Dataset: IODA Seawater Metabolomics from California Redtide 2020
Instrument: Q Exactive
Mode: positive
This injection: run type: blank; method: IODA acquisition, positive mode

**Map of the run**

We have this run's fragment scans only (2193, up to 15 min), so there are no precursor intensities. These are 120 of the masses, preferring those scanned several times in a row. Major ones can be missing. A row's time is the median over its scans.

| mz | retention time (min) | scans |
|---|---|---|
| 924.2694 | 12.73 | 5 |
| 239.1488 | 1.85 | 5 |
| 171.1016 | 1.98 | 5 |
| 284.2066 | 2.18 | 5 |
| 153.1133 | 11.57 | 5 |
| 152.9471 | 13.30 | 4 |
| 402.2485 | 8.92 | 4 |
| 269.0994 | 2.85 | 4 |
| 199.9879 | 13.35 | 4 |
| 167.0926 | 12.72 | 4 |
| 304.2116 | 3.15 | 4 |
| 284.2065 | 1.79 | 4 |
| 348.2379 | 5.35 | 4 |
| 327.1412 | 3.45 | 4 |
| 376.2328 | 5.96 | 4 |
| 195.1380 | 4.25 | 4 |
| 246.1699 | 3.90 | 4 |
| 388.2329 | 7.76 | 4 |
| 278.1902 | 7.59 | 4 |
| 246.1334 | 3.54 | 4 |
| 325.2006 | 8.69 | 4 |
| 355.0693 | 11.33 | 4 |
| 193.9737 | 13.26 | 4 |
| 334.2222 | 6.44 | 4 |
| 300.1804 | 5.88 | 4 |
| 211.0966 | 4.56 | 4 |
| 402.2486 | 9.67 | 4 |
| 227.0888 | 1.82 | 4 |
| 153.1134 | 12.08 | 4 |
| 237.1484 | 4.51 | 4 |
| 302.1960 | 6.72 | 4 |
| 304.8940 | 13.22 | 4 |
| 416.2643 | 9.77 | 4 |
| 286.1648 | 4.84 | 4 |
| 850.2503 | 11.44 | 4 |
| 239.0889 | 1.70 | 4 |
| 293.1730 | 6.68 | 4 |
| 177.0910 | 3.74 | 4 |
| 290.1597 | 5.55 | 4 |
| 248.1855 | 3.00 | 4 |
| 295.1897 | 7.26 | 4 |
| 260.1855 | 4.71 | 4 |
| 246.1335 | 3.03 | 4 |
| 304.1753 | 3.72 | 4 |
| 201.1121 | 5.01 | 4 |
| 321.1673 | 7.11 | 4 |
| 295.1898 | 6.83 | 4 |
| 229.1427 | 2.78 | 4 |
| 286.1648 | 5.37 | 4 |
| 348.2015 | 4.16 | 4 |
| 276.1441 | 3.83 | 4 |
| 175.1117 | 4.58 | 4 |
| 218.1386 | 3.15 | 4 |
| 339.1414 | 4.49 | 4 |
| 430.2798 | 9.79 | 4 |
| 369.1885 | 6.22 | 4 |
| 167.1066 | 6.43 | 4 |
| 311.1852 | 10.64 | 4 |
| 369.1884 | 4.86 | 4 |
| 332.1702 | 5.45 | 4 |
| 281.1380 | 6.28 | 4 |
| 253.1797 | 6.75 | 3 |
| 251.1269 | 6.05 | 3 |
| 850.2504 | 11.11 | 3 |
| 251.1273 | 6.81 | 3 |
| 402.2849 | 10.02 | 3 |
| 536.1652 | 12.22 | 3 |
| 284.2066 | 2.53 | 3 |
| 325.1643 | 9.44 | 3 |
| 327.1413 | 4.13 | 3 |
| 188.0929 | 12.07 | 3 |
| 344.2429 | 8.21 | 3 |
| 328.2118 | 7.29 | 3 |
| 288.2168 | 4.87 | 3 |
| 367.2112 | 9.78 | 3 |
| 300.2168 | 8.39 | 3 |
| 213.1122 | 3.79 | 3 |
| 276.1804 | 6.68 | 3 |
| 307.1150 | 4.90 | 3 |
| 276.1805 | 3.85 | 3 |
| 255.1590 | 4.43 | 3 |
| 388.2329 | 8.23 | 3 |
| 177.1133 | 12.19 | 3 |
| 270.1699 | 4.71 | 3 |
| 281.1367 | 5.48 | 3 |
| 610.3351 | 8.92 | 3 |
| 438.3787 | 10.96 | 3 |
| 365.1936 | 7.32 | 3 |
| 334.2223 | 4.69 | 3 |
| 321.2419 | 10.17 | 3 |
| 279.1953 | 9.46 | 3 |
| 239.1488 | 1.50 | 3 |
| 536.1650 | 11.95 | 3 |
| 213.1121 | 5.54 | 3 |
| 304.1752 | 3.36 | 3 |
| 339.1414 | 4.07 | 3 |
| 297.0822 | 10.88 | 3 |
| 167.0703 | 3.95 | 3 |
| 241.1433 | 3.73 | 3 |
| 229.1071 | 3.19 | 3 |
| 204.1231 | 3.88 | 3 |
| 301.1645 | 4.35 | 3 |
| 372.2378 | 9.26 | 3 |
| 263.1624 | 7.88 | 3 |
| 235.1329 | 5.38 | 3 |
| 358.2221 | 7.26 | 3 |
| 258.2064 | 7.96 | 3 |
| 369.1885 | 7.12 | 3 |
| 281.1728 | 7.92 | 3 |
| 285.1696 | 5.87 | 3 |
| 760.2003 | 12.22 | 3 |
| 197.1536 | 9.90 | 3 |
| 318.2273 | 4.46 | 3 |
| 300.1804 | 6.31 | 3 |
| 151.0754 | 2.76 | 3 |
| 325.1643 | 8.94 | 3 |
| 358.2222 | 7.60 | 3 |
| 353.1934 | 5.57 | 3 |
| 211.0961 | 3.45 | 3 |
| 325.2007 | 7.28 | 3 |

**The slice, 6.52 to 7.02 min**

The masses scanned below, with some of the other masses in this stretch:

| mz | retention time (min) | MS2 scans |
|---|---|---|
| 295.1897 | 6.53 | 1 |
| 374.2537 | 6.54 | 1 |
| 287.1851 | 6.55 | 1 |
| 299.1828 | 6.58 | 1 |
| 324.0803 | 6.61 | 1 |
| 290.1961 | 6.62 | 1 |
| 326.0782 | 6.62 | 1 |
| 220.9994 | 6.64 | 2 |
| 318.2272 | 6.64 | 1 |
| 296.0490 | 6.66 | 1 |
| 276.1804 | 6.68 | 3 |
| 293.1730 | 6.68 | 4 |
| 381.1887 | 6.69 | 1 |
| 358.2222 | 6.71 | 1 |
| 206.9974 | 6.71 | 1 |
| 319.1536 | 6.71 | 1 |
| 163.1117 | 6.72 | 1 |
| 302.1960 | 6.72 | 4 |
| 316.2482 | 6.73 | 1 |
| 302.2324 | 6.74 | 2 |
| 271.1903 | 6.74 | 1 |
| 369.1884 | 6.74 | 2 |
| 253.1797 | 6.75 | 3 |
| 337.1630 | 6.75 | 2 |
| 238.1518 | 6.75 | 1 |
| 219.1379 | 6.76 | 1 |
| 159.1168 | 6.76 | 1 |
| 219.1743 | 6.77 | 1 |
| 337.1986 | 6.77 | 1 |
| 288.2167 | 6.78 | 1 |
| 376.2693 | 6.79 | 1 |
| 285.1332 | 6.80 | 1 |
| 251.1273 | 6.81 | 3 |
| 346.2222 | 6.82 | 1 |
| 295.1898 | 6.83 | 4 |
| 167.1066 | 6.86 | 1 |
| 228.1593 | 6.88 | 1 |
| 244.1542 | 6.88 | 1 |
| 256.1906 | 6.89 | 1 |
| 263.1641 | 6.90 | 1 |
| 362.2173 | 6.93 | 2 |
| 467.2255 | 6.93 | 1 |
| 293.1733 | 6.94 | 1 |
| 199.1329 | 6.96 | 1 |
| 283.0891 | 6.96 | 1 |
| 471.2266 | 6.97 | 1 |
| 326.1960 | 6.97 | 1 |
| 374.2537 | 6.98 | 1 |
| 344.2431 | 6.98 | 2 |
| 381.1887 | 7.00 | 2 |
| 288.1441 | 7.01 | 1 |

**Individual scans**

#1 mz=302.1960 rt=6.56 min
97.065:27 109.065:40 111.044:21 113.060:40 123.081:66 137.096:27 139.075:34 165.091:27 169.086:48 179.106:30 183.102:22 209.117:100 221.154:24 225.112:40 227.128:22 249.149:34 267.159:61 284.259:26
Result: C15H28NO5+; most likely C15H24O5 as [M+NH4]+. No structure assigned.
Peak assignments: m/z 97.065 C6H9O+; m/z 109.065 C7H9O+ loss of C8H19NO4; m/z 111.044 C6H7O2+ loss of C9H21NO3; m/z 113.060 C6H9O2+ loss of C9H19NO3; m/z 139.075 C8H11O2+ loss of C7H17NO3; m/z 165.091 C10H13O2+; m/z 169.086 C9H13O3+ loss of C6H15NO2; m/z 183.102 C10H15O3+ loss of C5H13NO2; m/z 209.117 C12H17O3+; m/z 221.154 C14H21O2+; m/z 225.112 C12H17O4+; m/z 227.128 C12H19O4+ loss of C3H9NO; m/z 249.149 C15H21O3+ loss of 2 H2O + NH3; m/z 267.159 C15H23O4+ loss of H2O + NH3

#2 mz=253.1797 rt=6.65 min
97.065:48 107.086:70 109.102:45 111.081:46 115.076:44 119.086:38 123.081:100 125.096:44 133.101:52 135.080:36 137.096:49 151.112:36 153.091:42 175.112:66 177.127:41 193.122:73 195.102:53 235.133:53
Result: C15H25O3+; most likely C15H24O3 as [M+H]+. No structure assigned.
Peak assignments: m/z 97.065 C6H9O+ loss of C9H16O2; m/z 107.086 C8H11+ loss of C7H14O3; m/z 109.102 C8H13+ loss of C7H12O3; m/z 111.081 C7H11O+ loss of C8H14O2; m/z 115.076 C6H11O2+ loss of C9H14O; m/z 119.086 C9H11+ loss of C6H14O3; m/z 125.096 C8H13O+ loss of C7H12O2; m/z 133.101 C10H13+ loss of C5H12O3; m/z 135.080 C9H11O+ loss of C6H14O2; m/z 151.112 C10H15O+ loss of C5H10O2; m/z 153.091 C9H13O2+ loss of C6H12O; m/z 175.112 C12H15O+; m/z 177.127 C12H17O+ loss of C3H8O2; m/z 193.122 C12H17O2+ loss of C3H8O; m/z 195.102 C11H15O3+ loss of C4H10

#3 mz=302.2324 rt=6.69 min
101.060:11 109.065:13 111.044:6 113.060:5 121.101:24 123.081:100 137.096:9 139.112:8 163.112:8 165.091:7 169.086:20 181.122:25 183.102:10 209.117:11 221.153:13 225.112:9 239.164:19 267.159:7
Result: Ion formula probably C16H32NO4+.
Peak assignments: m/z 101.060 C5H9O2+; m/z 109.065 C7H9O+; m/z 111.044 C6H7O2+; m/z 113.060 C6H9O2+ loss of C10H23NO2; m/z 139.112 C9H15O+ loss of C7H17NO3; m/z 163.112 C11H15O+; m/z 165.091 C10H13O2+; m/z 221.153 C14H21O2+; m/z 239.164 C14H23O3+

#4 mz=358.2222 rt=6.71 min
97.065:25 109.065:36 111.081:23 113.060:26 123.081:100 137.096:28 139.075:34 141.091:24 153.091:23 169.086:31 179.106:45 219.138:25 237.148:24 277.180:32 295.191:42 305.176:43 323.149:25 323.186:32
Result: C18H32NO6+; most likely C18H28O6 as [M+NH4]+. No structure assigned.
Peak assignments: m/z 97.065 C6H9O+; m/z 109.065 C7H9O+; m/z 111.081 C7H11O+; m/z 113.060 C6H9O2+; m/z 139.075 C8H11O2+; m/z 141.091 C8H13O2+; m/z 153.091 C9H13O2+; m/z 169.086 C9H13O3+ loss of C9H19NO3; m/z 179.106 C11H15O2+ loss of C7H17NO4; m/z 237.148 C14H21O3+ loss of C4H11NO3; m/z 277.180 C17H25O3+; m/z 295.191 C17H27O4+ loss of CH5NO2; m/z 305.176 C18H25O4+ loss of 2 H2O + NH3; m/z 323.186 C18H27O5+ loss of H2O + NH3

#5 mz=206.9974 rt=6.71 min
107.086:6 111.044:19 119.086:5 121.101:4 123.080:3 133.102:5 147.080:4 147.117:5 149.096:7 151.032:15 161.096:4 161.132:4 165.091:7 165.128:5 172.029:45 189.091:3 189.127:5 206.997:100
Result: C8H9Cl2O2+; most likely C8H8Cl2O2 as [M+H]+. No structure assigned.
Peak assignments: m/z 111.044 C6H7O2+ loss of C2H2Cl2; m/z 172.029 C8H9ClO2+•; m/z 206.997 C8H9Cl2O2+ (precursor)

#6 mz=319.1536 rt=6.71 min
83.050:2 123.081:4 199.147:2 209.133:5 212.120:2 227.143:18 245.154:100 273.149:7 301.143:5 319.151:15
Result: C18H23O5+; most likely C18H22O5 as [M+H]+. No structure assigned.
Peak assignments: m/z 209.133 C16H17+ loss of C2H6O5; m/z 227.143 C16H19O+ loss of C2H4O4; m/z 245.154 C16H21O2+ loss of C2H2O3; m/z 273.149 C17H21O3+ loss of CH2O2; m/z 301.143 C18H21O4+ loss of H2O; m/z 319.151 C18H23O5+ (precursor)

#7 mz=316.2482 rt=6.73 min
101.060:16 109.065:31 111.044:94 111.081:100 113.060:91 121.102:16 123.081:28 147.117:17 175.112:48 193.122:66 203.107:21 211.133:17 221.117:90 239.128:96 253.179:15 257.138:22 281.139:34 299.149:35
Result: Ion formula probably C17H34NO4+.
Peak assignments: m/z 101.060 C5H9O2+; m/z 109.065 C7H9O+; m/z 111.044 C6H7O2+; m/z 111.081 C7H11O+; m/z 113.060 C6H9O2+; m/z 147.117 C11H15+; m/z 253.179 C15H25O3+

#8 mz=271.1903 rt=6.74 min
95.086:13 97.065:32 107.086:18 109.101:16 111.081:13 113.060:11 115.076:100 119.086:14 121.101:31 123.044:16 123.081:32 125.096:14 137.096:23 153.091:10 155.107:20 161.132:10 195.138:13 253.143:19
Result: C15H27O4+; most likely C15H26O4 as [M+H]+. No structure assigned.
Peak assignments: m/z 95.086 C7H11+ loss of C8H16O4; m/z 97.065 C6H9O+ loss of C9H18O3; m/z 107.086 C8H11+ loss of C7H16O4; m/z 109.101 C8H13+ loss of C7H14O4; m/z 111.081 C7H11O+ loss of C8H16O3; m/z 113.060 C6H9O2+ loss of C9H18O2; m/z 115.076 C6H11O2+ loss of C9H16O2; m/z 119.086 C9H11+; m/z 123.044 C7H7O2+; m/z 125.096 C8H13O+ loss of C7H14O3; m/z 153.091 C9H13O2+ loss of C6H14O2; m/z 155.107 C9H15O2+ loss of C6H12O2; m/z 161.132 C12H17+; m/z 195.138 C12H19O2+ loss of C3H8O2

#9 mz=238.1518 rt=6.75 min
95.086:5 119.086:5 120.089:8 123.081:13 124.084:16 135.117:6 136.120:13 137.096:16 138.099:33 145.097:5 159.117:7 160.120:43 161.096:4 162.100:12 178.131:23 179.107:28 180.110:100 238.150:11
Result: The ion is C14H21O3+. The selected precursor is its M+1 isotope peak.

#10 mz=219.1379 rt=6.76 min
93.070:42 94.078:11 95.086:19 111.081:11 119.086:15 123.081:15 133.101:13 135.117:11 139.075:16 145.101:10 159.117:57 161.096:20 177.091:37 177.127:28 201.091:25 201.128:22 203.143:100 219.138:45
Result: The ion is C14H19O2+.
Peak assignments: m/z 93.070 C7H9+ loss of C7H10O2; m/z 95.086 C7H11+ loss of C7H8O2; m/z 111.081 C7H11O+ loss of C7H8O; m/z 119.086 C9H11+ loss of C5H8O2; m/z 133.101 C10H13+ loss of C4H6O2; m/z 135.117 C10H15+ loss of C4H4O2; m/z 139.075 C8H11O2+ loss of C6H8; m/z 145.101 C11H13+ loss of C3H6O2; m/z 159.117 C12H15+ loss of C2H4O2; m/z 161.096 C11H13O+ loss of C3H6O; m/z 177.091 C11H13O2+ loss of C3H6; m/z 177.127 C12H17O+ loss of C2H2O; m/z 201.128 C14H17O+ loss of H2O; m/z 219.138 C14H19O2+ (precursor)

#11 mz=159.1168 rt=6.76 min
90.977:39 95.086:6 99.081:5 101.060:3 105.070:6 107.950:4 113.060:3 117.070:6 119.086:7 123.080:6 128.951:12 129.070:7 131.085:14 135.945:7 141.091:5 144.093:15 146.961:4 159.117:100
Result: Ion formula probably C12H15+.

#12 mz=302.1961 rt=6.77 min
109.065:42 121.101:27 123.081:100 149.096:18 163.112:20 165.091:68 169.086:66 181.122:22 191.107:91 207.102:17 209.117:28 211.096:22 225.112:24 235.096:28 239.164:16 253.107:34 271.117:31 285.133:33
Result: C15H28NO5+; most likely C15H24O5 as [M+NH4]+. No structure assigned.
Peak assignments: m/z 109.065 C7H9O+ loss of C8H19NO4; m/z 149.096 C10H13O+; m/z 163.112 C11H15O+; m/z 165.091 C10H13O2+; m/z 169.086 C9H13O3+ loss of C6H15NO2; m/z 181.122 C11H17O2+ loss of C4H11NO3; m/z 191.107 C12H15O2+; m/z 207.102 C12H15O3+; m/z 209.117 C12H17O3+; m/z 225.112 C12H17O4+; m/z 239.164 C14H23O3+ loss of CH5NO2

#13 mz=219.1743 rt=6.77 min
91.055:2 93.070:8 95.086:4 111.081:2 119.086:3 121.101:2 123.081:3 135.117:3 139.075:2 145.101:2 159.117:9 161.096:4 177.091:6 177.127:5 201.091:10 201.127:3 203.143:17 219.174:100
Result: The ion is C15H23O+.
Peak assignments: m/z 91.055 C7H7+ loss of C8H16O; m/z 93.070 C7H9+ loss of C8H14O; m/z 95.086 C7H11+ loss of C8H12O; m/z 111.081 C7H11O+ loss of C8H12; m/z 119.086 C9H11+ loss of C6H12O; m/z 135.117 C10H15+ loss of C5H8O; m/z 145.101 C11H13+ loss of C4H10O; m/z 159.117 C12H15+ loss of C3H8O; m/z 161.096 C11H13O+ loss of C4H10; m/z 177.127 C12H17O+ loss of C3H6; m/z 203.143 C14H19O+ loss of CH4; m/z 219.174 C15H23O+ (precursor)

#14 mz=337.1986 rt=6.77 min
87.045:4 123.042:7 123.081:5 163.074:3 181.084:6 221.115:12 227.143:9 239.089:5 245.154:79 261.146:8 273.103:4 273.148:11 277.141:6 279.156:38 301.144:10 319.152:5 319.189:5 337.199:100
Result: Ion formula probably C17H30NaO5+.
Peak assignments: m/z 87.045 C4H7O2+; m/z 123.042 C5H8NaO2+; m/z 163.074 C8H12NaO2+ loss of C9H18O3; m/z 181.084 C8H14NaO3+ loss of C9H16O2; m/z 221.115 C11H18NaO3+ loss of C6H12O2; m/z 239.089 C10H16NaO5+ loss of C7H14; m/z 261.146 C14H22NaO3+ loss of C3H8O2; m/z 277.141 C14H22NaO4+ loss of C3H8O; m/z 279.156 C14H24NaO4+ loss of C3H6O; m/z 319.189 C17H28NaO4+ loss of H2O; m/z 337.199 C17H30NaO5+ (precursor)

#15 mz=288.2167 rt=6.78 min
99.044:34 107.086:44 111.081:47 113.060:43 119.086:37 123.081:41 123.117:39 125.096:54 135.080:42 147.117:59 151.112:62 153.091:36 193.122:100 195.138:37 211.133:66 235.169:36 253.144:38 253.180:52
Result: Elutes with scan 8, and the two masses fit one molecule, C15H26O4, as [M+H]+ there and [M+NH4]+ here. The ion is then C15H30NO4+.
Peak assignments: m/z 99.044 C5H7O2+ loss of C10H23NO2; m/z 107.086 C8H11+; m/z 111.081 C7H11O+ loss of C8H19NO3; m/z 113.060 C6H9O2+ loss of C9H21NO2; m/z 119.086 C9H11+; m/z 123.117 C9H15+ loss of C6H15NO4; m/z 125.096 C8H13O+ loss of C7H17NO3; m/z 135.080 C9H11O+; m/z 147.117 C11H15+; m/z 151.112 C10H15O+; m/z 153.091 C9H13O2+; m/z 193.122 C12H17O2+; m/z 195.138 C12H19O2+; m/z 211.133 C12H19O3+; m/z 235.169 C15H23O2+ loss of 2 H2O + NH3; m/z 253.180 C15H25O3+ loss of H2O + NH3

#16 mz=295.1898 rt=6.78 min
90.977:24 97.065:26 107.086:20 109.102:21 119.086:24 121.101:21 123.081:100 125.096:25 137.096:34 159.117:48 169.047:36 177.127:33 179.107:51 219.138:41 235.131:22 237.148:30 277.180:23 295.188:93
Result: Mass differences fit H2O to 277.180. Tentative formulas, best first: C17H27O4+ 0.85. If right, neutral C17H26O4, [M+H]+. If C17H27O4+: peaks explained: 277.180 C17H25O3+, 237.148 C14H21O3+, 219.138 C14H19O2+, 179.107 C11H15O2+, 177.127 C12H17O+, 159.117 C12H15+, 125.096 C8H13O+, 119.086 C9H11+, 109.102 C8H13+, 107.086 C8H11+, 97.065 C6H9O+. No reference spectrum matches. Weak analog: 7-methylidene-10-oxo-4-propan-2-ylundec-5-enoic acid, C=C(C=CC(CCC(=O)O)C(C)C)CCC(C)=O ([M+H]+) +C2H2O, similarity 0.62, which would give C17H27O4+.

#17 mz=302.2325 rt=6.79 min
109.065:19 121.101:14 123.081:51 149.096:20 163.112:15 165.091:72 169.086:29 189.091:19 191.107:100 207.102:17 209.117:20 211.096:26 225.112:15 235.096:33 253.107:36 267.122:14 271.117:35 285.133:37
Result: Ion formula probably C16H32NO4+. This scan alone may not settle the call. Some main peaks are unassigned, so the spectrum may be mixed.

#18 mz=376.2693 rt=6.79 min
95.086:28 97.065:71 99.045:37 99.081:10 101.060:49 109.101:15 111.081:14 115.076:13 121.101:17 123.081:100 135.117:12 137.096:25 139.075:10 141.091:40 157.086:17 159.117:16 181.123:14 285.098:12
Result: C19H38NO6+; most likely C19H34O6 as [M+NH4]+. No structure assigned.
Peak assignments: m/z 95.086 C7H11+; m/z 97.065 C6H9O+; m/z 99.045 C5H7O2+; m/z 99.081 C6H11O+; m/z 101.060 C5H9O2+; m/z 109.101 C8H13+; m/z 111.081 C7H11O+; m/z 115.076 C6H11O2+; m/z 135.117 C10H15+; m/z 139.075 C8H11O2+; m/z 141.091 C8H13O2+; m/z 157.086 C8H13O3+; m/z 159.117 C12H15+; m/z 181.123 C11H17O2+

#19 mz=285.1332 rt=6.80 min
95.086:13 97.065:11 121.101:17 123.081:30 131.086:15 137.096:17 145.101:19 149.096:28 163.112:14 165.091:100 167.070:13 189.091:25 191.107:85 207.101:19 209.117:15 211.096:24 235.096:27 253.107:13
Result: The ion is C14H21O6+.
Peak assignments: m/z 95.086 C7H11+ loss of C7H10O6; m/z 97.065 C6H9O+ loss of C8H12O5; m/z 131.086 C10H11+ loss of C4H10O6; m/z 145.101 C11H13+ loss of C3H8O6; m/z 149.096 C10H13O+ loss of C4H8O5; m/z 163.112 C11H15O+ loss of C3H6O5; m/z 165.091 C10H13O2+ loss of C4H8O4; m/z 167.070 C9H11O3+ loss of C5H10O3; m/z 189.091 C12H13O2+; m/z 191.107 C12H15O2+ loss of C2H6O4; m/z 207.101 C12H15O3+ loss of C2H6O3; m/z 209.117 C12H17O3+ loss of C2H4O3; m/z 211.096 C11H15O4+ loss of C3H6O2; m/z 235.096 C13H15O4+; m/z 253.107 C13H17O5+ loss of CH4O

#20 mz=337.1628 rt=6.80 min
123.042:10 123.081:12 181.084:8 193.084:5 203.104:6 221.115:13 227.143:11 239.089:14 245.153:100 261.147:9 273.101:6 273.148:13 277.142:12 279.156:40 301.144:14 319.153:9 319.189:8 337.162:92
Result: Mass differences fit 2 H2O to 301.144, C2H4O2 to 277.142, CH2O2 + H2O to 273.148. Tentative formulas, best first: C16H26NaO6+ 0.29. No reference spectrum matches.

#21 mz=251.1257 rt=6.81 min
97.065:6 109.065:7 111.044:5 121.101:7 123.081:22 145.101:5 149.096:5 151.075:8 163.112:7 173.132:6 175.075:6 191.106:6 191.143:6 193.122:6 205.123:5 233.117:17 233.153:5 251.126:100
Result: Ion formula probably C12H20NaO4+.
Peak assignments: m/z 97.065 C6H9O+ loss of C6H11NaO3; m/z 109.065 C7H9O+ loss of C5H11NaO3; m/z 111.044 C6H7O2+ loss of C6H13NaO2; m/z 145.101 C11H13+; m/z 149.096 C10H13O+; m/z 151.075 C9H11O2+; m/z 163.112 C11H15O+; m/z 191.106 C12H15O2+; m/z 193.122 C12H17O2+; m/z 251.126 C12H20NaO4+ (precursor)

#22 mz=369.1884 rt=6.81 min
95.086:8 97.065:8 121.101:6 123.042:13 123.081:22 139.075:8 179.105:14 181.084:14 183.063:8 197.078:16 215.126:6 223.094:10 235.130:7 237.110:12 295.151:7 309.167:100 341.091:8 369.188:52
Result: C17H30NaO7+; most likely C17H30O7 as [M+Na]+. No structure assigned.
Peak assignments: m/z 95.086 C7H11+; m/z 97.065 C6H9O+; m/z 123.042 C5H8NaO2+; m/z 139.075 C8H11O2+; m/z 179.105 C9H16NaO2+ loss of C8H14O5; m/z 181.084 C8H14NaO3+ loss of C9H16O4; m/z 183.063 C7H12NaO4+ loss of C10H18O3; m/z 197.078 C8H14NaO4+ loss of C9H16O3; m/z 215.126 C9H20NaO4+ loss of C8H10O3; m/z 223.094 C10H16NaO4+ loss of C7H14O3; m/z 235.130 C12H20NaO3+ loss of C5H10O4; m/z 237.110 C11H18NaO4+ loss of C6H12O3; m/z 295.151 C14H24NaO5+ loss of C3H6O2; m/z 309.167 C15H26NaO5+ loss of C2H4O2; m/z 369.188 C17H30NaO7+ (precursor)

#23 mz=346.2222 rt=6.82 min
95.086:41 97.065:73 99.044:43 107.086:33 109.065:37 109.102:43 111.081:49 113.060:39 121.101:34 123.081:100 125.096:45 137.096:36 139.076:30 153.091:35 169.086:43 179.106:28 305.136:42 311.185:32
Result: Ion formula probably C17H32NO6+.
Peak assignments: m/z 95.086 C7H11+; m/z 97.065 C6H9O+; m/z 99.044 C5H7O2+; m/z 107.086 C8H11+; m/z 109.065 C7H9O+; m/z 109.102 C8H13+; m/z 111.081 C7H11O+; m/z 113.060 C6H9O2+; m/z 125.096 C8H13O+; m/z 139.076 C8H11O2+; m/z 153.091 C9H13O2+ loss of C8H19NO4; m/z 169.086 C9H13O3+ loss of C8H19NO3; m/z 179.106 C11H15O2+; m/z 311.185 C17H27O5+ loss of H2O + NH3

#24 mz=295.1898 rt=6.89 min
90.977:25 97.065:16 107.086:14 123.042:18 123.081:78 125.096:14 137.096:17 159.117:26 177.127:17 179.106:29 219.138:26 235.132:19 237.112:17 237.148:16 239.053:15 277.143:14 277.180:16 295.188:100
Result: Mass differences fit H2O to 277.180. Tentative formulas, best first: C17H27O4+ 0.85. If right, neutral C17H26O4, [M+H]+. If C17H27O4+: fragment formulas: 277.180 C17H25O3+, 237.148 C14H21O3+, 237.112 C13H17O4+, 219.138 C14H19O2+, 179.106 C11H15O2+, 177.127 C12H17O+, 159.117 C12H15+, 125.096 C8H13O+, 107.086 C8H11+, 97.065 C6H9O+. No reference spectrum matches. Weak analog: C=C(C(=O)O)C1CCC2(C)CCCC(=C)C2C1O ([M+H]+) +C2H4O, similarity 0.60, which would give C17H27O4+.

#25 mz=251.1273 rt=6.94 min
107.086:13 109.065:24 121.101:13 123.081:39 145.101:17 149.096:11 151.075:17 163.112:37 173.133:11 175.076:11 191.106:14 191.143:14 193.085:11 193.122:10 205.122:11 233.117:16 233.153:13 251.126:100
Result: Ion formula probably C12H20NaO4+.
Peak assignments: m/z 107.086 C8H11+ loss of C4H9NaO4; m/z 109.065 C7H9O+ loss of C5H11NaO3; m/z 145.101 C11H13+; m/z 149.096 C10H13O+; m/z 151.075 C9H11O2+; m/z 163.112 C11H15O+; m/z 191.106 C12H15O2+; m/z 193.085 C9H14NaO3+ loss of C3H6O; m/z 193.122 C12H17O2+; m/z 205.122 C11H18NaO2+ loss of CH2O2; m/z 233.117 C12H18NaO3+ loss of H2O; m/z 251.126 C12H20NaO4+ (precursor)

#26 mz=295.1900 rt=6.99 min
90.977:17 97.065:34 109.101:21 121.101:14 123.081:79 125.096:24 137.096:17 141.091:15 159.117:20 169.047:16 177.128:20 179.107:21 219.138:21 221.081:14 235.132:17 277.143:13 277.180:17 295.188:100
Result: Mass differences fit H2O to 277.180. Tentative formulas, best first: C17H27O4+ 0.82. If right, neutral C17H26O4, [M+H]+. If C17H27O4+: peaks explained: 277.180 C17H25O3+, 219.138 C14H19O2+, 179.107 C11H15O2+, 177.128 C12H17O+, 159.117 C12H15+, 141.091 C8H13O2+, 125.096 C8H13O+, 109.101 C8H13+, 97.065 C6H9O+. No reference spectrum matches.

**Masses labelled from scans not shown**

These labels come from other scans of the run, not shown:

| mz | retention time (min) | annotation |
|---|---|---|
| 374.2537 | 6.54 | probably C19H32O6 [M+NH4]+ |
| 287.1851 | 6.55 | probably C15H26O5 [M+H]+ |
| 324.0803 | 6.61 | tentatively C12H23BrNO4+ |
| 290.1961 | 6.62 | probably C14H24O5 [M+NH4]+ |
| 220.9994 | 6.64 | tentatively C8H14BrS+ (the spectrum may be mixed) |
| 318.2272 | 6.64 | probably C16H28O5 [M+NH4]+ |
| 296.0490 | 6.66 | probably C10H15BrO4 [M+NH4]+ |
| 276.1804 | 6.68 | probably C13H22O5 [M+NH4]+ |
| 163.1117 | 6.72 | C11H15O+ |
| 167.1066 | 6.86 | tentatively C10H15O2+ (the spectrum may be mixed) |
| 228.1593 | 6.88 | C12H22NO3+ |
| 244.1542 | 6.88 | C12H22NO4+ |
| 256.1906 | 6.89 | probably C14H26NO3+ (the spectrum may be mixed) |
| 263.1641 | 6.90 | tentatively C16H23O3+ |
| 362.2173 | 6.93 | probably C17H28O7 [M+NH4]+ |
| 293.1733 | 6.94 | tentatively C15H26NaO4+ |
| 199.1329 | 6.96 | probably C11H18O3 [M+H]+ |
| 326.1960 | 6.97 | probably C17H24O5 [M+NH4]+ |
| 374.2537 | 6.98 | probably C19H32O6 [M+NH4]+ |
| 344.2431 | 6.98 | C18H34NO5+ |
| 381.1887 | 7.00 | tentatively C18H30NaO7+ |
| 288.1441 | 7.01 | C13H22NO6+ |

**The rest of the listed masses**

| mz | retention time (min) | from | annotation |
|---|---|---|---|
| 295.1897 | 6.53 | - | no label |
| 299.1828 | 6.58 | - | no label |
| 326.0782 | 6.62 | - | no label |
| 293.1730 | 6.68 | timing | probably [M+Na]+ of the molecule that gives 271.1903 (C15H26O4) |
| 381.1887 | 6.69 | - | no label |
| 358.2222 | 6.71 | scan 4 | probably C18H28O6 [M+NH4]+ |
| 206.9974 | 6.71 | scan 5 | probably C8H8Cl2O2 [M+H]+ |
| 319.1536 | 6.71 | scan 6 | probably C18H22O5 [M+H]+ |
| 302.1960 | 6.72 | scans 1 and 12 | probably C15H24O5 [M+NH4]+ |
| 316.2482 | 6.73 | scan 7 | tentatively C17H34NO4+ |
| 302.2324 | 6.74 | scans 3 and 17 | tentatively C16H32NO4+ |
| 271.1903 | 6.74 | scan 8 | probably C15H26O4 [M+H]+ |
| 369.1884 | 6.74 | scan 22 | probably C17H30O7 [M+Na]+ |
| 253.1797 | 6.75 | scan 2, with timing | probably [M+H-H2O]+ of the molecule that gives 271.1903 (C15H26O4) |
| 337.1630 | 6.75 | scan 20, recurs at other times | no label (perhaps background, or a peak's tail) |
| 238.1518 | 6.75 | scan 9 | perhaps an isotope peak of C14H21O3+ |
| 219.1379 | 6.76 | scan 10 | C14H19O2+ |
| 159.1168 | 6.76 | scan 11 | tentatively C12H15+ |
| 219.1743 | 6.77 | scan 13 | C15H23O+ |
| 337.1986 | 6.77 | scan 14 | tentatively C17H30NaO5+ |
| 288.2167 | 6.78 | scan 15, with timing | probably [M+NH4]+ of the molecule that gives 271.1903 (C15H26O4) |
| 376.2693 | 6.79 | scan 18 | probably C19H34O6 [M+NH4]+ |
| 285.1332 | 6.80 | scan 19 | C14H21O6+ |
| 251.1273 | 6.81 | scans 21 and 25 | tentatively C12H20NaO4+ |
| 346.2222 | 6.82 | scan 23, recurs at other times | tentatively C17H32NO6+ (perhaps background, or a peak's tail) |
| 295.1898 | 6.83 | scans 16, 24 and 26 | no label |
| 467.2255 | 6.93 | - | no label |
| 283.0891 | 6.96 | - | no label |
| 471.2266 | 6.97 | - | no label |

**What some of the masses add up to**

- At 6.74 min, 4 masses probably come from one molecule, C15H26O4: 271.1903 [M+H]+, 293.1730 [M+Na]+, 288.2167 [M+NH4]+ and 253.1797 [M+H-H2O]+.